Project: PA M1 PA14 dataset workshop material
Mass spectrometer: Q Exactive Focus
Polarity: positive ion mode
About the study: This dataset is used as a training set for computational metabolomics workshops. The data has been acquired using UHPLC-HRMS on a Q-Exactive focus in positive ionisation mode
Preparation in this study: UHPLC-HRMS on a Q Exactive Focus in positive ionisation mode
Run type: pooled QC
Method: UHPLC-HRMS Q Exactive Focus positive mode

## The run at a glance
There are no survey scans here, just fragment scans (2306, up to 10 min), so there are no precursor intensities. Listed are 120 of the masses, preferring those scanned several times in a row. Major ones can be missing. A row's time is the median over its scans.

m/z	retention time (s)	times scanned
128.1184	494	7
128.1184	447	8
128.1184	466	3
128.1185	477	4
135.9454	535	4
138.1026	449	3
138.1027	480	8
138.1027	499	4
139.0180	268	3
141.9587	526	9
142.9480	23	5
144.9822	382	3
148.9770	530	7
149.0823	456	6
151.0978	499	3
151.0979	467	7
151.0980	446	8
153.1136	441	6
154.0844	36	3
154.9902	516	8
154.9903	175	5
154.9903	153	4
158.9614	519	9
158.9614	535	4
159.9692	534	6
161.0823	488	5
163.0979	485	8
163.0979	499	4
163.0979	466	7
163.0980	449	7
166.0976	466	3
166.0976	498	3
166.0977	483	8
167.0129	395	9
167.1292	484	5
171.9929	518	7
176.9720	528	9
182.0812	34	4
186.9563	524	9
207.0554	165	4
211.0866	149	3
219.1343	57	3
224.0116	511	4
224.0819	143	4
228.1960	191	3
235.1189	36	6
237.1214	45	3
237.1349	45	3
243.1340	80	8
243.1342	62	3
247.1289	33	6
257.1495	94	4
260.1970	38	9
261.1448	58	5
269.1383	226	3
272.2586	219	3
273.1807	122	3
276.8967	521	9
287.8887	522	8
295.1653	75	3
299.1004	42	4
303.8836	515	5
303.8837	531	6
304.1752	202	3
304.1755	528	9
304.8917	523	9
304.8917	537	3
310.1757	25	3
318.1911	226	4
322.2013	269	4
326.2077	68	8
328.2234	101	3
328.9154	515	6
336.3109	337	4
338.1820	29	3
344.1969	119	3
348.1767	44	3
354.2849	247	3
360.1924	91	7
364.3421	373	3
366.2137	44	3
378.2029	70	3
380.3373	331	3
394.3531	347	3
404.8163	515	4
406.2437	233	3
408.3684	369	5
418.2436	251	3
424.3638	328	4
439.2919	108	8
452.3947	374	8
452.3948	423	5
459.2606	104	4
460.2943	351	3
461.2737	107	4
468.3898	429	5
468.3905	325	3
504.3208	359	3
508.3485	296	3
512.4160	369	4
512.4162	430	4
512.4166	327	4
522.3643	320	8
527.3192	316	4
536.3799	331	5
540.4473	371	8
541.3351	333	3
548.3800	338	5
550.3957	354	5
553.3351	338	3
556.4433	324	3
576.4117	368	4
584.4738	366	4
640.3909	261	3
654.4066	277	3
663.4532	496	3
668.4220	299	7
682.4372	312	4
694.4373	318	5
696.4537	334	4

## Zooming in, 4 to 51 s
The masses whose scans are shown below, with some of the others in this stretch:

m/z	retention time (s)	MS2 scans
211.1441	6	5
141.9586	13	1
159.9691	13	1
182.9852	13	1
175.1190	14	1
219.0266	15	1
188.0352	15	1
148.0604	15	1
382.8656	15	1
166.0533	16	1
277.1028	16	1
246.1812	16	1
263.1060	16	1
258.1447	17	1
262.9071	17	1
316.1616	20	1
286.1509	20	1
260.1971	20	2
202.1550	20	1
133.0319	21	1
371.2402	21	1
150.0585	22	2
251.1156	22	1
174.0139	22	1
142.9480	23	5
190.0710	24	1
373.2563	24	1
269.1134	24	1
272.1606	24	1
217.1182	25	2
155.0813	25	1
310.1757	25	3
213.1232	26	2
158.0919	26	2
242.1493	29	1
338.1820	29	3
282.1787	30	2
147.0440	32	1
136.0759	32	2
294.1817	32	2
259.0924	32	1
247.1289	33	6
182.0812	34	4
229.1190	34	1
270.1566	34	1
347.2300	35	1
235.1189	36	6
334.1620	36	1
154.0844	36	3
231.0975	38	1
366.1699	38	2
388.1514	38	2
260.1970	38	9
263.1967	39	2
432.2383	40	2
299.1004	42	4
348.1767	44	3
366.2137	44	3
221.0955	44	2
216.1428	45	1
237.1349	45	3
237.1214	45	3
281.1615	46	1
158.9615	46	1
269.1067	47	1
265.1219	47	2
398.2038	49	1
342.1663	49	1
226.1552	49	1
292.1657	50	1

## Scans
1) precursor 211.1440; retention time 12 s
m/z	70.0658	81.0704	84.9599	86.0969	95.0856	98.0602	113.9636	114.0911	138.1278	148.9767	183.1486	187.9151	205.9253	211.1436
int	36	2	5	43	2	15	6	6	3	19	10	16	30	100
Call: Ion C11H19N2O2+, likely [M+H]+ of C11H18N2O2; structure open.
Fragment ions:
211.1436 precursor
138.1278 C9H16N+
114.0911 C6H12NO+
98.0602 C5H8NO+
95.0856 C7H11+
86.0969 C5H12N+
81.0704 C6H9+
70.0658 C4H8N+
Possible structures for C11H18N2O2 [M+H]+ (probability):
Cyclo(proline-leucine), CC(C)CC1NC(=O)C2CCCN2C1=O: 0.26
CC(C)CC1NC(=O)CCC=CNC1=O (in silico): 0.03
none of these: 0.71

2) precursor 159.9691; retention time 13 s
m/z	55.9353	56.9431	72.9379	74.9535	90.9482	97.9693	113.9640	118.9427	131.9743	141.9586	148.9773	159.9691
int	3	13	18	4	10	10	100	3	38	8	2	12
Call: Likely inorganic or metal-containing ion.

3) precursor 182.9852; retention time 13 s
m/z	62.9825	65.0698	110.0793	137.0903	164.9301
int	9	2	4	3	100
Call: Likely inorganic or metal-containing ion.

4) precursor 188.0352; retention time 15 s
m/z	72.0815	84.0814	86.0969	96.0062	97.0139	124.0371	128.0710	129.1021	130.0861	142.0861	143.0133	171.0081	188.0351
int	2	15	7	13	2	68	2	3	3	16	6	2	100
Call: Likely Methionine sulfoxide, C[S+]([O-])CCC(N)C(=O)O (C5H11NO3S, [M+Na]+).
Fragment ions:
188.0351 precursor
143.0133 C4H8NaO2S+
124.0371 C4H7NNaO2+
96.0062 C2H3NNaO2+
84.0814 C5H10N+
Possible structures for C5H11NO3S [M+Na]+ (probability):
Methionine sulfoxide, C[S+]([O-])CCC(N)C(=O)O: 0.79
none of these: 0.21

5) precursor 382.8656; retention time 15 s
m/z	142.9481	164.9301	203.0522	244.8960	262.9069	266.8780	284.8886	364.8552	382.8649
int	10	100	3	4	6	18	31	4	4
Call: Likely inorganic or metal-containing ion.

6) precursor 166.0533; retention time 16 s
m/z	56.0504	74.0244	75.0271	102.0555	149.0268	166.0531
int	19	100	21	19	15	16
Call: Appears at about the same time as scan 4, and together they fit one molecule, C5H11NO3S, as [M+Na]+ there and [M+H]+ here. C5H11NO3S, seen as [M+H]+. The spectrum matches Methionine sulfoxide, CS(=O)CCC(N)C(=O)O (MSI level 2).
Fragment ions:
166.0531 precursor
149.0268 C5H9O3S+
102.0555 C4H8NO2+
74.0244 C2H4NO2+
56.0504 C3H6N+

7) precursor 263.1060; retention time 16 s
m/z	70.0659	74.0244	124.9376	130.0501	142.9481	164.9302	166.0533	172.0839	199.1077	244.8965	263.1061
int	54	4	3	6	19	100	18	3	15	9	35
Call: The ion is C10H19N2O4S+. This scan alone may not settle the call.

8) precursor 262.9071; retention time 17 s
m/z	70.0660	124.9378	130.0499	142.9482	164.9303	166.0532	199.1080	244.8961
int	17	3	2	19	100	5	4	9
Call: Likely inorganic or metal-containing ion. This scan alone may not settle the call.

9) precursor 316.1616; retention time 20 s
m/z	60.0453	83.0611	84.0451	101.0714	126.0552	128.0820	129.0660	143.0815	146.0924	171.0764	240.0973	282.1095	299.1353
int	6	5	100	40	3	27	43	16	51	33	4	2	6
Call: [M+H]+ of C12H21N5O5; probably N2-Acetyl-glutaminyl-glutamamide, CC(=O)NC(CCC(N)=O)C(=O)NC(CCC(N)=O)C(N)=O or a near isomer.
Fragment ions:
299.1353 C12H19N4O5+
171.0764 C7H11N2O3+
146.0924 C5H12N3O2+
143.0815 C6H11N2O2+
129.0660 C5H9N2O2+
128.0820 C5H10N3O+
101.0714 C4H9N2O+
84.0451 C4H6NO+
83.0611 C4H7N2+
60.0453 C2H6NO+

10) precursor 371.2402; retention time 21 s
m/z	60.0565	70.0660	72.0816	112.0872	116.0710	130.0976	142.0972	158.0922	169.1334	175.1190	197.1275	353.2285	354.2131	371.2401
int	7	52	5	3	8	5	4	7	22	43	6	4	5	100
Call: [M+H]+ of C16H30N6O4; a weak lead is prolylvalylarginine, CC(C)C(NC(=O)C1CCCN1)C(=O)NC(CCCN=C(N)N)C(=O)O or something close to it.
Fragment ions:
371.2401 precursor
197.1275 C8H15N5O+•
175.1190 C6H15N4O2+
169.1334 C9H17N2O+
158.0922 C6H12N3O2+
142.0972 C6H12N3O+
130.0976 C5H12N3O+
116.0710 C5H10NO2+
112.0872 C5H10N3+
72.0816 C4H10N+
70.0660 C4H8N+

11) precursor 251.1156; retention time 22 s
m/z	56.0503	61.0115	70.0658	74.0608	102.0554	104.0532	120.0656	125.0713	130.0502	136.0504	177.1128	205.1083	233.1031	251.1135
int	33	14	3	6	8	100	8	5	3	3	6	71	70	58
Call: Low-mass fragments fit 125.0713 C6H9N2O+, 120.0656 C4H10NO3+, 102.0554 C4H8NO2+, 74.0608 C3H8NO+.

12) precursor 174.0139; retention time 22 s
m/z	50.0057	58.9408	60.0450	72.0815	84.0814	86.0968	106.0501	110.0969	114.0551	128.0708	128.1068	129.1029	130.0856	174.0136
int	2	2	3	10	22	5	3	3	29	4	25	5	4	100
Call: No confident match or formula.

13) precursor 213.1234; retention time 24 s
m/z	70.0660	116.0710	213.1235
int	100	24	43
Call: [M+H]+ of C10H16N2O3; a weak lead is Pro-Pro, O=C(O)C1CCCN1C(=O)C1CCCN1 or something close to it. Likely class: Carboxylic acids and derivatives.
Fragment ions:
213.1235 precursor
116.0710 C5H10NO2+
70.0660 C4H8N+

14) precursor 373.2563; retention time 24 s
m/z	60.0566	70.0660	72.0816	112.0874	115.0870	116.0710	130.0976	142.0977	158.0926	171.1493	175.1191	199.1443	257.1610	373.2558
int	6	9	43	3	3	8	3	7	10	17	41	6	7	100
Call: [M+H]+ of C16H32N6O4; a weak lead is Val-Val-Arg, CC(C)C(N)C(=O)NC(C(=O)NC(CCCN=C(N)N)C(=O)O)C(C)C or something close to it.
Fragment ions:
373.2558 precursor
257.1610 C11H21N4O3+
199.1443 C10H19N2O2+
175.1191 C6H15N4O2+
171.1493 C9H19N2O+
158.0926 C6H12N3O2+
142.0977 C6H12N3O+
130.0976 C5H12N3O+
116.0710 C5H10NO2+
115.0870 C5H11N2O+
112.0874 C5H10N3+
72.0816 C4H10N+
70.0660 C4H8N+

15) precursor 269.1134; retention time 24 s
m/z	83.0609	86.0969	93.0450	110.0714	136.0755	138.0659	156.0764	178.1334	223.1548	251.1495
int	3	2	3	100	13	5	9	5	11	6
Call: The ion is C12H17N2O5+. This scan alone may not settle the call.

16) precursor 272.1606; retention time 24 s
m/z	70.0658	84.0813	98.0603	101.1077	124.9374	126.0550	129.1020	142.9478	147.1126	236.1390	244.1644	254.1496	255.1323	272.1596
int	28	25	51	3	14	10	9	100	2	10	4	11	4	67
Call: Neutral losses: H2O to 254.1496. Low-mass fragments fit 98.0603 C5H8NO+, 84.0813 C5H10N+, 70.0658 C4H8N+.

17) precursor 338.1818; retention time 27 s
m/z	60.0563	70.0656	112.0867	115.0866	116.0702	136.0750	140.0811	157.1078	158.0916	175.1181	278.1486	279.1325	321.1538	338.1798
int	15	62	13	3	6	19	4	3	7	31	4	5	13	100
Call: Low-mass fragments fit 115.0866 C5H11N2O+, 112.0867 C5H10N3+, 70.0656 C4H8N+.

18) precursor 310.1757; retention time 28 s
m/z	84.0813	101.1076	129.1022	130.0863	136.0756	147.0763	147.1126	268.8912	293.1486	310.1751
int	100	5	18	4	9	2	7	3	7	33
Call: [M+H]+ of C15H23N3O4; a weak lead is H-Lys-Tyr-OH, NCCCCC(N)C(=O)NC(Cc1ccc(O)cc1)C(=O)O or something close to it.
Fragment ions:
310.1751 precursor
147.1126 C6H15N2O2+
136.0756 C8H10NO+
129.1022 C6H13N2O+
101.1076 C5H13N2+
84.0813 C5H10N+

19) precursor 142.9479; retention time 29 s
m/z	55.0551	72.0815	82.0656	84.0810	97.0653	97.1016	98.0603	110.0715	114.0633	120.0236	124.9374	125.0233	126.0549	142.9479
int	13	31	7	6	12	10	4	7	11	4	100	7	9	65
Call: Neutral losses: H2O to 124.9374.

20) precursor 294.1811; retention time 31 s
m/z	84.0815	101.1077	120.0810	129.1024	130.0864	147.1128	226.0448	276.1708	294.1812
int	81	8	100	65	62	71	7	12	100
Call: [M+H]+ of C15H23N3O3; probably phenylalanyllysine, NCCCCC(NC(=O)C(N)Cc1ccccc1)C(=O)O or a near isomer.
Fragment ions:
294.1812 precursor
276.1708 C15H22N3O2+
147.1128 C6H15N2O2+
130.0864 C6H12NO2+
129.1024 C6H13N2O+
120.0810 C8H10N+
101.1077 C5H13N2+
84.0815 C5H10N+

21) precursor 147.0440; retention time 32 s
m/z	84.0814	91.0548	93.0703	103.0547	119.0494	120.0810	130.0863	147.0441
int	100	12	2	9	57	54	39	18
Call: Neutral losses: CO to 119.0494. Low-mass fragments fit 103.0547 C8H7+, 91.0548 C7H7+, 84.0814 C5H10N+.

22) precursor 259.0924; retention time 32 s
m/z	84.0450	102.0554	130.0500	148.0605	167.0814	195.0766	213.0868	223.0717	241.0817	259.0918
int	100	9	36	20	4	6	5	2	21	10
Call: [M+H-H2O]+ of C10H16N2O7; a weak lead is Glu-glu, NC(CCC(=O)O)C(=O)NC(CCC(=O)O)C(=O)O or something close to it.
Fragment ions:
259.0918 precursor
241.0817 C10H13N2O5+
213.0868 C9H13N2O4+
195.0766 C9H11N2O3+
148.0605 C5H10NO4+
130.0500 C5H8NO3+
102.0554 C4H8NO2+
84.0450 C4H6NO+

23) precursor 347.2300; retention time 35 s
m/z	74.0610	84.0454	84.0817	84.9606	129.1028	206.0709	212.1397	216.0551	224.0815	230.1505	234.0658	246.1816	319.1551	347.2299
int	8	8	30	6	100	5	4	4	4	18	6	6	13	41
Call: [M+H]+ of C15H30N4O5; a weak lead is Thr-Lys-Val, CC(C)C(NC(=O)C(CCCCN)NC(=O)C(N)C(C)O)C(=O)O or something close to it.
Fragment ions:
347.2299 precursor
246.1816 C11H24N3O3+
230.1505 C10H20N3O3+
212.1397 C10H18N3O2+
129.1028 C6H13N2O+
84.0817 C5H10N+
84.0454 C4H6NO+
74.0610 C3H8NO+
Possible structures for C15H30N4O5 [M+H]+ (probability):
Thr-Lys-Val, CC(C)C(NC(=O)C(CCCCN)NC(=O)C(N)C(C)O)C(=O)O: 0.42
none of these: 0.58

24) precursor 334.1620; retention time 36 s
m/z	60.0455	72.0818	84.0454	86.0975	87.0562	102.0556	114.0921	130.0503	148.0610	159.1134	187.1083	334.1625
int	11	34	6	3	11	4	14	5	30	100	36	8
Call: [M+H]+ of C13H23N3O7; a weak lead is Ser-Val-Glu, CC(C)C(NC(=O)C(N)CO)C(=O)NC(CCC(=O)O)C(=O)O or something close to it. Likely class: Polypeptides.
Fragment ions:
334.1625 precursor
187.1083 C8H15N2O3+
159.1134 C7H15N2O2+
148.0610 C5H10NO4+
130.0503 C5H8NO3+
114.0921 C6H12NO+
87.0562 C3H7N2O+
84.0454 C4H6NO+
72.0818 C4H10N+
60.0455 C2H6NO+

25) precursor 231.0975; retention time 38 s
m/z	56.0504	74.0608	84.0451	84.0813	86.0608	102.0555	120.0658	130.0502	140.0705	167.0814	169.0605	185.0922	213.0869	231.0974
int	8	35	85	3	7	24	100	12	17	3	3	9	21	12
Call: The ion is C9H15N2O5+.
Fragment ions:
231.0974 precursor
213.0869 C9H13N2O4+
185.0922 C8H13N2O3+
140.0705 C7H10NO2+
130.0502 C5H8NO3+
120.0658 C4H10NO3+
102.0555 C4H8NO2+
86.0608 C4H8NO+
84.0451 C4H6NO+
74.0608 C3H8NO+
56.0504 C3H6N+
Possible structures (probability):
CC(O)C(NC(=O)C1CCC(=O)N1)C(=O)O as [M+H]+: 0.25
Glu-Thr, CC(O)C(NC(=O)C(N)CCC(=O)O)C(=O)O as [M+H-H2O]+: 0.20
gamma-glutamylthreonine, CC(O)C(NC(=O)CCC(N)C(=O)O)C(=O)O as [M+H-H2O]+: 0.04
none of these: 0.51

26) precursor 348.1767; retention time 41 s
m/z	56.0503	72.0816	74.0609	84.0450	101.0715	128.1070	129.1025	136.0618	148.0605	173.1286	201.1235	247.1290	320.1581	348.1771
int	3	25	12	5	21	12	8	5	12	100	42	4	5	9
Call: [M+H]+ of C14H25N3O7; a weak lead is Thr-Val-Glu, CC(C)C(NC(=O)C(N)C(C)O)C(=O)NC(CCC(=O)O)C(=O)O or something close to it.
Fragment ions:
348.1771 precursor
247.1290 C10H19N2O5+
201.1235 C9H17N2O3+
173.1286 C8H17N2O2+
148.0605 C5H10NO4+
136.0618 C4H10NO4+
129.1025 C6H13N2O+
128.1070 C7H14NO+
101.0715 C4H9N2O+
84.0450 C4H6NO+
74.0609 C3H8NO+
72.0816 C4H10N+

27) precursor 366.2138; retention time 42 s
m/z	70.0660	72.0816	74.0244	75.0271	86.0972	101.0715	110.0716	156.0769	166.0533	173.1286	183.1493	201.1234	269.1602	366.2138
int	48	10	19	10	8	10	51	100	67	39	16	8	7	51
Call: [M+H]+ of C17H27N5O4; a weak lead is CCC(C)C(NC(=O)C1CCCN1)C(=O)NC(Cc1cnc[nH]1)C(=O)O or something close to it.
Fragment ions:
366.2138 precursor
201.1234 C9H17N2O3+
183.1493 C10H19N2O+
173.1286 C8H17N2O2+
166.0533 C11H6N2+•
156.0769 C6H10N3O2+
110.0716 C5H8N3+
101.0715 C4H9N2O+
86.0972 C5H12N+
74.0244 C2H4NO2+
72.0816 C4H10N+
70.0660 C4H8N+
Possible structures for C17H27N5O4 [M+H]+ (probability):
CCC(C)C(NC(=O)C1CCCN1)C(=O)NC(Cc1cnc[nH]1)C(=O)O: 0.18
CC(C)CC(NC(=O)C1CCCN1)C(=O)NC(Cc1cnc[nH]1)C(=O)O: 0.08
none of these: 0.74

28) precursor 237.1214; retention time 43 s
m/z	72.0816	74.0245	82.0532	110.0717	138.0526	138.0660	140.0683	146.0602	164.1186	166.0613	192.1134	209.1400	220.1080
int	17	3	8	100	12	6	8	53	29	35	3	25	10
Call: Ion C10H18N2NaO3+, likely [M+Na]+ of C10H18N2O3; structure open. This scan alone may not settle the call.
Fragment ions:
146.0602 C9H8NO+
140.0683 C5H11NNaO2+
138.0526 C5H9NNaO2+
72.0816 C4H10N+
Possible structures for C10H18N2O3 [M+Na]+ (probability):
H-Pro-Val-OH, CC(C)C(NC(=O)C1CCCN1)C(=O)O: 0.09
Valylproline, CC(C)C(N)C(=O)N1CCCC1C(=O)O: 0.08
none of these: 0.83

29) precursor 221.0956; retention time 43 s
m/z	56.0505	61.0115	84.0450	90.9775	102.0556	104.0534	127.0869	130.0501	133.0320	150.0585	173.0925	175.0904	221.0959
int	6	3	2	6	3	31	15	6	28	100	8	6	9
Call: [M+H]+ of C8H16N2O3S; probably Alanyl-methionine, CSCCC(NC(=O)C(C)N)C(=O)O or a near isomer.
Fragment ions:
221.0959 precursor
175.0904 C7H15N2OS+
173.0925 C7H13N2O3+
150.0585 C5H12NO2S+
133.0320 C5H9O2S+
130.0501 C5H8NO3+
127.0869 C6H11N2O+
104.0534 C4H10NS+
56.0505 C3H6N+

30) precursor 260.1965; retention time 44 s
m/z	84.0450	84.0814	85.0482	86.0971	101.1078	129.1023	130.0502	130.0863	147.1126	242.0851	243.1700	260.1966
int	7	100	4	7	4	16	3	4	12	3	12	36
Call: [M+H]+ of C12H25N3O3; a weak lead is H-Lys-Leu-OH, CC(C)CC(NC(=O)C(N)CCCCN)C(=O)O or something close to it.
Fragment ions:
260.1966 precursor
243.1700 C12H23N2O3+
147.1126 C6H15N2O2+
130.0863 C6H12NO2+
129.1023 C6H13N2O+
101.1078 C5H13N2+
86.0971 C5H12N+
84.0814 C5H10N+
84.0450 C4H6NO+

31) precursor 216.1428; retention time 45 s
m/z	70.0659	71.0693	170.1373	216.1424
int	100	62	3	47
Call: [M+H]+ of C10H18N2O3; probably H-Pro-Val-OH, CC(C)C(NC(=O)C1CCCN1)C(=O)O or a near isomer. What was isolated is the M+1 isotope of that ion.

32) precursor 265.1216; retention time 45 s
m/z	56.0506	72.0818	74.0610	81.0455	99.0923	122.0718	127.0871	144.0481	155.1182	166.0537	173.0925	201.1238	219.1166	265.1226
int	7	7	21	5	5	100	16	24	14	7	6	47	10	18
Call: The ion is C10H21N2O4S+. Likely class: Carboxylic acids and derivatives.
Fragment ions:
265.1226 precursor
219.1166 C9H19N2O2S+
201.1238 C9H17N2O3+
173.0925 C7H13N2O3+
166.0537 C5H12NO3S+
155.1182 C8H15N2O+
144.0481 C6H10NOS+
127.0871 C6H11N2O+
99.0923 C5H11N2+
81.0455 C4H5N2+
74.0610 C3H8NO+
72.0818 C4H10N+
56.0506 C3H6N+

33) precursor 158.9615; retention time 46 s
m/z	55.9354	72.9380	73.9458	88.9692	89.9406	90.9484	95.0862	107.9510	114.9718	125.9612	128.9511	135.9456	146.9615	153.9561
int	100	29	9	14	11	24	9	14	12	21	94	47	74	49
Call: Likely salt cluster ion.

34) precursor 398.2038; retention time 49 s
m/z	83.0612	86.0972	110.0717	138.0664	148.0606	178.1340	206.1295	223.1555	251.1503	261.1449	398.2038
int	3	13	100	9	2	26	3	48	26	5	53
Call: [M+H]+ of C17H27N5O6; a weak lead is CCC(C)C(NC(=O)C(N)Cc1cnc[nH]1)C(=O)NC(CCC(=O)O)C(=O)O or something close to it.
Fragment ions:
398.2038 precursor
261.1449 C11H21N2O5+
178.1340 C10H16N3+
138.0664 C6H8N3O+
110.0717 C5H8N3+
86.0972 C5H12N+
Possible structures for C17H27N5O6 [M+H]+ (probability):
CCC(C)C(NC(=O)C(N)Cc1cnc[nH]1)C(=O)NC(CCC(=O)O)C(=O)O: 0.40
CC(C)CC(NC(=O)C(N)Cc1cnc[nH]1)C(=O)NC(CCC(=O)O)C(=O)O: 0.08
none of these: 0.52

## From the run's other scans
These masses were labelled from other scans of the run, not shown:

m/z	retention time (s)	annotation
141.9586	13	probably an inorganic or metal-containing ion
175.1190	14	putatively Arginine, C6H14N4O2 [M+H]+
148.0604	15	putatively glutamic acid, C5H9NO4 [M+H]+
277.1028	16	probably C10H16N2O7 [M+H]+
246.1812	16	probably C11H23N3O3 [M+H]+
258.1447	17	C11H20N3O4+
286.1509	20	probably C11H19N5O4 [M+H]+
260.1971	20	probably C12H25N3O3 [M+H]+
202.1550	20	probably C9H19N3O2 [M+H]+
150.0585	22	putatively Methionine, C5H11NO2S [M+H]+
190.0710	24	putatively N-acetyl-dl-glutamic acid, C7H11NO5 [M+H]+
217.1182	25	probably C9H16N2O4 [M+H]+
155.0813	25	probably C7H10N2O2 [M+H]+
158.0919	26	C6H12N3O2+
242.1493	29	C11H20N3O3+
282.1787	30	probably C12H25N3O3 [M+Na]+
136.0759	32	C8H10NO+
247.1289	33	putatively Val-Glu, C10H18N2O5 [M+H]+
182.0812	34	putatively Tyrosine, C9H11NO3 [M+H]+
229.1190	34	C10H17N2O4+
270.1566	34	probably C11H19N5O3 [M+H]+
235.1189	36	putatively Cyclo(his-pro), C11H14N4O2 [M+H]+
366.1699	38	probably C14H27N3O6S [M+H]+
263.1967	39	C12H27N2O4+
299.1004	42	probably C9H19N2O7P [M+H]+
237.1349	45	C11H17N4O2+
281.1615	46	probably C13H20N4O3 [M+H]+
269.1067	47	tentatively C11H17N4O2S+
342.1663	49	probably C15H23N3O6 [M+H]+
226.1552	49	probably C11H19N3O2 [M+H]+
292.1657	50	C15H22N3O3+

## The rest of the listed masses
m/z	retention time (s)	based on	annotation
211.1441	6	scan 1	probably C11H18N2O2 [M+H]+
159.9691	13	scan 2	probably an inorganic or metal-containing ion
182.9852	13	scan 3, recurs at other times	probably an inorganic or metal-containing ion (perhaps background, or a peak's tail)
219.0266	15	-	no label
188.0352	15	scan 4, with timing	probably [M+Na]+ of the molecule that gives 166.0533 (putatively Methionine sulfoxide)
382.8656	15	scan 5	probably an inorganic or metal-containing ion
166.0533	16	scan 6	putatively Methionine sulfoxide, C5H11NO3S [M+H]+
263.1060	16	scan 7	probably C10H19N2O4S+
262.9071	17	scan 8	probably an inorganic or metal-containing ion
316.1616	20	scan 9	likely N2-Acetyl-glutaminyl-glutamamide or an isomer, C12H21N5O5 [M+H]+
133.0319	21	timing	probably [M+H-NH3]+ of the molecule that gives 150.0585 (putatively Methionine)
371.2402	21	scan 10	tentatively prolylvalylarginine or an isomer, C16H30N6O4 [M+H]+
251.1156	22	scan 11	no label
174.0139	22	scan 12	no label
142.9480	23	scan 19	no label
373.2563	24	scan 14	tentatively Val-Val-Arg or an isomer, C16H32N6O4 [M+H]+
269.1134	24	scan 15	probably C12H17N2O5+
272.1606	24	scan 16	no label
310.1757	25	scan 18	tentatively H-Lys-Tyr-OH or an isomer, C15H23N3O4 [M+H]+
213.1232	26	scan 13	tentatively Pro-Pro or an isomer, C10H16N2O3 [M+H]+
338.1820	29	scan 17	no label
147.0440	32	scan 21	no label
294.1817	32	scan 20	likely phenylalanyllysine or an isomer, C15H23N3O3 [M+H]+
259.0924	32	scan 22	tentatively Glu-glu or an isomer, C10H16N2O7 [M+H-H2O]+
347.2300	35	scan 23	tentatively Thr-Lys-Val or an isomer, C15H30N4O5 [M+H]+
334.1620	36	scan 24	tentatively Ser-Val-Glu or an isomer, C13H23N3O7 [M+H]+
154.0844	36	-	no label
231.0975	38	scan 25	C9H15N2O5+
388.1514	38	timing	probably [M+Na]+ of the molecule that gives 366.1699 (C14H27N3O6S)
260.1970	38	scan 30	tentatively H-Lys-Leu-OH or an isomer, C12H25N3O3 [M+H]+
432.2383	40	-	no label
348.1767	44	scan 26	tentatively Thr-Val-Glu or an isomer, C14H25N3O7 [M+H]+
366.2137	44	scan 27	tentatively CCC(C)C(NC(=O)C1CCCN1)C(=O)NC(Cc1cnc[nH]1)C(=O)O or an isomer, C17H27N5O4 [M+H]+
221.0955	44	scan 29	likely Alanyl-methionine or an isomer, C8H16N2O3S [M+H]+
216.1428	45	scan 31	perhaps an isotope peak of C10H19N2O3+
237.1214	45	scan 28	probably C10H18N2O3 [M+Na]+
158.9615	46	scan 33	probably a salt cluster ion
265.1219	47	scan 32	C10H21N2O4S+
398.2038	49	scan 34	tentatively CCC(C)C(NC(=O)C(N)Cc1cnc[nH]1)C(=O)NC(CCC(=O)O)C(=O)O or an isomer, C17H27N5O6 [M+H]+

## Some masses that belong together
- At 16 s, 2 masses probably come from one molecule, putatively Methionine sulfoxide (C5H11NO3S): 166.0533 [M+H]+ and 188.0352 [M+Na]+.
- At 22 s, 2 masses probably come from one molecule, putatively Methionine (C5H11NO2S): 150.0585 [M+H]+ and 133.0319 [M+H-NH3]+.
- At 38 s, 2 masses probably come from one molecule, C14H27N3O6S: 366.1699 [M+H]+ and 388.1514 [M+Na]+.